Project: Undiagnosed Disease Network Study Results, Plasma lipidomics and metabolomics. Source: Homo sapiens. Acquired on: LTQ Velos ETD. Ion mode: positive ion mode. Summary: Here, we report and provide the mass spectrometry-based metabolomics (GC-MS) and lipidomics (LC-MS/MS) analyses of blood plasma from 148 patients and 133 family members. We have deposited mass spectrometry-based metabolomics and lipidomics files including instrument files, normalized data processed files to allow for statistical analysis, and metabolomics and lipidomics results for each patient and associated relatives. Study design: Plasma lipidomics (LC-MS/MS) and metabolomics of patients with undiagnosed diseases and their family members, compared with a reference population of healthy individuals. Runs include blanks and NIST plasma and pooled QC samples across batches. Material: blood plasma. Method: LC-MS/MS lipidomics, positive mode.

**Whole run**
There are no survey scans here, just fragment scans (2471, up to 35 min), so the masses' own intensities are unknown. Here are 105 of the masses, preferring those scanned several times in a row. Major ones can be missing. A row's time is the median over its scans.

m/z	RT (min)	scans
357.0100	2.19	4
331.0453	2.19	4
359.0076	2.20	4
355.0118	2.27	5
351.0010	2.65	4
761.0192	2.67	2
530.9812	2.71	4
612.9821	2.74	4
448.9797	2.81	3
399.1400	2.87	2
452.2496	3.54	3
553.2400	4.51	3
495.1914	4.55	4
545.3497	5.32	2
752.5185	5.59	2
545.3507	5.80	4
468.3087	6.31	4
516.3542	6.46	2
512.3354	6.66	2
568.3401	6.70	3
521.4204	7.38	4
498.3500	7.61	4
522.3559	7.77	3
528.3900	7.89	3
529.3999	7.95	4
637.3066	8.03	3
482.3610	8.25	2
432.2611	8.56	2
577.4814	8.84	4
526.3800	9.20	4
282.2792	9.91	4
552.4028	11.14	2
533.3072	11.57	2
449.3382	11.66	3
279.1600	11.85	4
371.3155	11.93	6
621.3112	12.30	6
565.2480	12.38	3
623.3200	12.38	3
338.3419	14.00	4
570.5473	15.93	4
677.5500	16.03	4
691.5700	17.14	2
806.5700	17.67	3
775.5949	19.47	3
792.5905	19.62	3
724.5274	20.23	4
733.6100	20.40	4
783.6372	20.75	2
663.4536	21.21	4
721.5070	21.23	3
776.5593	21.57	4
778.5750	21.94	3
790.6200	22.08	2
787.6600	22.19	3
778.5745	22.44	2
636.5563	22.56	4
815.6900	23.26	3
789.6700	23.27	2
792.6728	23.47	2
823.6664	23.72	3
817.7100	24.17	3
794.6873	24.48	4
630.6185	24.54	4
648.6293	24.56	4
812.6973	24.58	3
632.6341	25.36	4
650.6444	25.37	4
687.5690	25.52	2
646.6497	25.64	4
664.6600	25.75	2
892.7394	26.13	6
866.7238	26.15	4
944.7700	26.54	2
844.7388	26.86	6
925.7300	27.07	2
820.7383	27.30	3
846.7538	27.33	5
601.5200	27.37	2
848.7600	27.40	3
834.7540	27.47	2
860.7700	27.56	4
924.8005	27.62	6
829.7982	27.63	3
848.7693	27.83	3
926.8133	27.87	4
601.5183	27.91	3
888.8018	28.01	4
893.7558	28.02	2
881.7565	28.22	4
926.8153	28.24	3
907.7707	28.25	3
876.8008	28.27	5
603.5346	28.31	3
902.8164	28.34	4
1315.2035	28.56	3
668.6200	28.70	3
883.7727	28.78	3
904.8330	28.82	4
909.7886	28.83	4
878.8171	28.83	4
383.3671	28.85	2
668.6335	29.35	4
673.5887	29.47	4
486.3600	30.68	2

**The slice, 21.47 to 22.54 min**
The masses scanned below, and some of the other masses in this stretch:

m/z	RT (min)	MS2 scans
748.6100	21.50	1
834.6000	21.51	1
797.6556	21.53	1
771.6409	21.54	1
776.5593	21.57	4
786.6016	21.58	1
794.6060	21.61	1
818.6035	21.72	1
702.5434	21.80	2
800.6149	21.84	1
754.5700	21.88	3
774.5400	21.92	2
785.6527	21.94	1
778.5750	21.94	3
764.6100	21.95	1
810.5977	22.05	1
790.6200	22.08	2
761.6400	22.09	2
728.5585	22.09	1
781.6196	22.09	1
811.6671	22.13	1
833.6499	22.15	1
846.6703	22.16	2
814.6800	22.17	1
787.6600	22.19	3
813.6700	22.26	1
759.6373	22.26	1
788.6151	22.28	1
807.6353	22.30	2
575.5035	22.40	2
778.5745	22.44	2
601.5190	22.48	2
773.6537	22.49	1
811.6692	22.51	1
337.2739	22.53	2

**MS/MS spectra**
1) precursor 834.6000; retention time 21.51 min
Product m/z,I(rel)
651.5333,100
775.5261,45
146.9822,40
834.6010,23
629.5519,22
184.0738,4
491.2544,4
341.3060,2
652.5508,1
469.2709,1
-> Best ion formula, uncertain: C46H86NNaO8P+. Confidence 0.59. Likely class: Glycerophospholipids.
Peak assignments: m/z 146.9822 C2H5NaO4P+; m/z 629.5519 C41H73O4+; m/z 775.5261 C43H77NaO8P+ (C3H9N lost); m/z 834.6010 C46H86NNaO8P+ (precursor)

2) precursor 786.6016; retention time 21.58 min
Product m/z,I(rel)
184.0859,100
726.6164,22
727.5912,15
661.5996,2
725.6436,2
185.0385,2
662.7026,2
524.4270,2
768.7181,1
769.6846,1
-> Best ion formula, uncertain: C44H85NO8P+. A better scan would help confirm this. Confidence 0.79.

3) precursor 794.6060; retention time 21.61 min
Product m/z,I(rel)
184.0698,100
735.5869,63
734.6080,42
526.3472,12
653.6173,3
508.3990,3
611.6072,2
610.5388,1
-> Best ion formula, uncertain: C46H85NO7P+. A better scan would help confirm this.

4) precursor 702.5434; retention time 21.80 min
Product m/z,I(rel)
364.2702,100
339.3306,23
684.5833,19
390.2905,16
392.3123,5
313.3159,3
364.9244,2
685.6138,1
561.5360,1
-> Composition C39H77NO7P+; not identified further. A better scan would help confirm this.

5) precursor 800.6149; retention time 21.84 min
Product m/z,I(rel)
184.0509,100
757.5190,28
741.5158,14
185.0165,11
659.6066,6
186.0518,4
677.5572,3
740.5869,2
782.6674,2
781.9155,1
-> Best ion formula, uncertain: C45H87NO8P+. A better scan would help confirm this.

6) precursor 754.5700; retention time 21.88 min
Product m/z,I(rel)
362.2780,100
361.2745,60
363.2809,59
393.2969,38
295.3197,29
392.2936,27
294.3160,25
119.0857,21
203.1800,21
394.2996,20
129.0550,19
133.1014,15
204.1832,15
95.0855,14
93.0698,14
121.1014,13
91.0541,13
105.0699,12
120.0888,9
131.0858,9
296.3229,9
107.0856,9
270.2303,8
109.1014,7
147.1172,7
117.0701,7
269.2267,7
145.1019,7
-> Low-mass fragments fit 147.1172 C11H15+, 145.1019 C11H13+, 133.1014 C10H13+, 131.0858 C10H11+, 129.0550 C6H9O3+, 121.1014 C9H13+, 119.0857 C9H11+, 117.0701 C9H9+, 109.1014 C8H13+, 107.0856 C8H11+, 105.0699 C8H9+, 95.0855 C7H11+, 93.0698 C7H9+, 91.0541 C7H7+. No confident formula. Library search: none.

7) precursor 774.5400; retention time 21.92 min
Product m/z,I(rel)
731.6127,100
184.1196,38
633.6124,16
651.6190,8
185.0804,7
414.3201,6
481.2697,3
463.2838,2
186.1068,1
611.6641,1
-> Best ion formula, uncertain: C45H77NO7P+. A better scan would help confirm this. Much of the strong signal is not assigned to this ion.

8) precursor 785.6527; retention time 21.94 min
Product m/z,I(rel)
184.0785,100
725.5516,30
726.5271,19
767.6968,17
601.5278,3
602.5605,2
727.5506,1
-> Composition C45H90N2O6P+; not identified further. A better scan would help confirm this. Much of the strong signal is not assigned to this ion.

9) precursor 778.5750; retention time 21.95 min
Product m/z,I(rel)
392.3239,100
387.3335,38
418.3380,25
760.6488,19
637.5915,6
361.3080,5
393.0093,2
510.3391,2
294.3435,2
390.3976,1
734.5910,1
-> Best ion formula, uncertain: C45H81NO7P+. A better scan would help confirm this.

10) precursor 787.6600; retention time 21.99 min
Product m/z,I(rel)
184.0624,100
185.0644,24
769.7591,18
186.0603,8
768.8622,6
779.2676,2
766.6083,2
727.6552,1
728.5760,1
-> A weak lead: SM 40:2;O2, C45H89N2O6P, [M+H]+. What was isolated is the M+2 isotope of that ion. Confidence 0.61.

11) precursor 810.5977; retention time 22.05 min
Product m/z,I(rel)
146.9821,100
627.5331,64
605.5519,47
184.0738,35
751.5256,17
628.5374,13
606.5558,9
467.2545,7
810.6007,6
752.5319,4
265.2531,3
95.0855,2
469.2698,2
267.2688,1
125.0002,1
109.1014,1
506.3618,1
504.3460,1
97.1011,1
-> Composition C44H86NNaO8P+; not identified further. A better scan would help confirm this. Confidence 0.92.
Peak assignments: m/z 146.9821 C2H5NaO4P+; m/z 467.2545 C23H41NaO6P+; m/z 605.5519 C39H73O4+; m/z 751.5256 C41H77NaO8P+ (C3H9N lost); m/z 810.6007 C44H86NNaO8P+ (precursor)

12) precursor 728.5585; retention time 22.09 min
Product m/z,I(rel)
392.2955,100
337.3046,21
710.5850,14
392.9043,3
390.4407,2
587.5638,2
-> Best ion formula, uncertain: C41H79NO7P+. A better scan would help confirm this. Confidence 0.80.
Peak assignments: m/z 392.2955 C27H38NO+

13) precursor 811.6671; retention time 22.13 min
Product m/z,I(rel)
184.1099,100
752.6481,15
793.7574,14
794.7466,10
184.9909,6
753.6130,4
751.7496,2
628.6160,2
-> Likely the lipid SM 42:3;O2 (C47H91N2O6P, [M+H]+). A better scan would help confirm this. Confidence 0.74.
Peak assignments: m/z 184.1099 C6H19NO3P+; m/z 753.6130 C45H86O6P+ (C2H6N2 lost)

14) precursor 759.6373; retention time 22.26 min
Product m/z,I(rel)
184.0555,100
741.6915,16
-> Best ion formula, uncertain: C43H88N2O6P+. A better scan would help confirm this. Much of the strong signal is not assigned to this ion.

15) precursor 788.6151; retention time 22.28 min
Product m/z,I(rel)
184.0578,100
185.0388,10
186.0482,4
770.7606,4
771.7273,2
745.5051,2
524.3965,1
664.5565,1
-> Best ion formula, uncertain: C44H87NO8P+. A better scan would help confirm this.

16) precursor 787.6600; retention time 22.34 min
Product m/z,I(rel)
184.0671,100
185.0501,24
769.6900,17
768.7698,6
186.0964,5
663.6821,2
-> Best ion formula, uncertain: C45H90N2O6P+. What was isolated is the M+2 isotope of that ion.

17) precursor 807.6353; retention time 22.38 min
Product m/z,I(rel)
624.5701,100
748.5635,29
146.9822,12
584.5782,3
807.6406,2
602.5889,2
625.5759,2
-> A weak lead: SM 40:2;O2, C45H89N2O6P, [M+Na]+. Confidence 0.51.
Peak assignments: m/z 146.9822 C2H5NaO4P+; m/z 748.5635 C42H80NNaO6P+ (C3H9N lost); m/z 807.6406 C45H89N2NaO6P+ (precursor)

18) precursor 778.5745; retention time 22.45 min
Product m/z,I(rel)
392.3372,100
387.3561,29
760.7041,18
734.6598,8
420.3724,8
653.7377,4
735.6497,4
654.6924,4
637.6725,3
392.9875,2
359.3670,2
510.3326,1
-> Best ion formula, uncertain: C45H81NO7P+. A better scan would help confirm this.

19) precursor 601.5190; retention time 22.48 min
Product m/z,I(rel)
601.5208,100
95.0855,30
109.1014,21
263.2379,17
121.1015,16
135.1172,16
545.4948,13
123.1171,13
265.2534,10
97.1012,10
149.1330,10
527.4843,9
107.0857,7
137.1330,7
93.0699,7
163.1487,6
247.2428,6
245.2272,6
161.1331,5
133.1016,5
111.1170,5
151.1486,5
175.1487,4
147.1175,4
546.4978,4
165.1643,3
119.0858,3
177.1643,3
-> Best ion formula, uncertain: C39H69O4+. Confidence 0.85.
Peak assignments: m/z 93.0699 C7H9+; m/z 95.0855 C7H11+; m/z 97.1012 C7H13+; m/z 107.0857 C8H11+; m/z 109.1014 C8H13+; m/z 111.1170 C8H15+; m/z 119.0858 C9H11+; m/z 121.1015 C9H13+; m/z 123.1171 C9H15+; m/z 133.1016 C10H13+; m/z 135.1172 C10H15+; m/z 137.1330 C10H17+; m/z 147.1175 C11H15+; m/z 149.1330 C11H17+; m/z 151.1486 C11H19+; m/z 161.1331 C12H17+; m/z 163.1487 C12H19+; m/z 165.1643 C12H21+; m/z 175.1487 C13H19+; m/z 177.1643 C13H21+; m/z 245.2272 C18H29+; m/z 247.2428 C18H31+; m/z 263.2379 C18H31O+; m/z 265.2534 C18H33O+; m/z 527.4843 C36H63O2+ (C3H6O2 lost); m/z 545.4948 C36H65O3+ (C3H4O lost); m/z 601.5208 C39H69O4+ (precursor)

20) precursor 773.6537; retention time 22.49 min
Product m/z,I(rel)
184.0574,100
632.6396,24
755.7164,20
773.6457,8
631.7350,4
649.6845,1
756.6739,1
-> Best ion formula, uncertain: C44H90N2O6P+. A better scan would help confirm this. Much of the strong signal is not assigned to this ion.

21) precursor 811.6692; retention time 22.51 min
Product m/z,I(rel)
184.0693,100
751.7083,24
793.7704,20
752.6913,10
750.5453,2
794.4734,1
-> Composition C47H92N2O6P+; not identified further. A better scan would help confirm this.

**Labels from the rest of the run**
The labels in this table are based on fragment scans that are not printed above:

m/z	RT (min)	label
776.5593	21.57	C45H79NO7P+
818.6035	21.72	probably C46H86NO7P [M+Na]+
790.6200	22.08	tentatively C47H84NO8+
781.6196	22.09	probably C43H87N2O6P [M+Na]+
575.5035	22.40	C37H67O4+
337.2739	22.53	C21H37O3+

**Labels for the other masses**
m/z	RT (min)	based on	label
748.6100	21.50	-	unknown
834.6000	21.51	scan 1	tentatively C46H86NNaO8P+
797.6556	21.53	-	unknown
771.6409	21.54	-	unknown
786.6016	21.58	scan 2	tentatively C44H85NO8P+
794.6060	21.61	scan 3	tentatively C46H85NO7P+
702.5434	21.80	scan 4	probably C39H77NO7P+
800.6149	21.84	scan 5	tentatively C45H87NO8P+
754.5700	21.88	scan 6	unknown
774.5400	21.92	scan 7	tentatively C45H77NO7P+ (the spectrum may be mixed)
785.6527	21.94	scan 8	probably C45H90N2O6P+ (the spectrum may be mixed)
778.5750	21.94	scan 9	tentatively C45H81NO7P+
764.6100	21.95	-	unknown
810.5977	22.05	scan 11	probably C44H86NNaO8P+
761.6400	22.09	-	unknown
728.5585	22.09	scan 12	tentatively C41H79NO7P+
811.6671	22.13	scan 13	likely SM 42:3;O2, C47H91N2O6P [M+H]+
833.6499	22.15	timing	probably [M+Na]+ of the molecule that gives 811.6671 (likely SM 42:3;O2)
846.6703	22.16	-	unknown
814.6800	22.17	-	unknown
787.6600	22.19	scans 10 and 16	perhaps an isotope peak of C45H90N2O6P+
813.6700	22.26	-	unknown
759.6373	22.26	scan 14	tentatively C43H88N2O6P+ (the spectrum may be mixed)
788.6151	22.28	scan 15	tentatively C44H87NO8P+
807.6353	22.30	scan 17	tentatively SM 40:2;O2, C45H89N2O6P [M+Na]+
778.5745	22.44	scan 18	tentatively C45H81NO7P+
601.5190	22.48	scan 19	tentatively C39H69O4+
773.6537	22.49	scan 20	tentatively C44H90N2O6P+ (the spectrum may be mixed)
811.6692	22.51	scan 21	probably C47H92N2O6P+

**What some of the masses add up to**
- At 22.13 min, 2 masses probably come from one molecule, likely SM 42:3;O2 (C47H91N2O6P): 811.6671 [M+H]+ and 833.6499 [M+Na]+.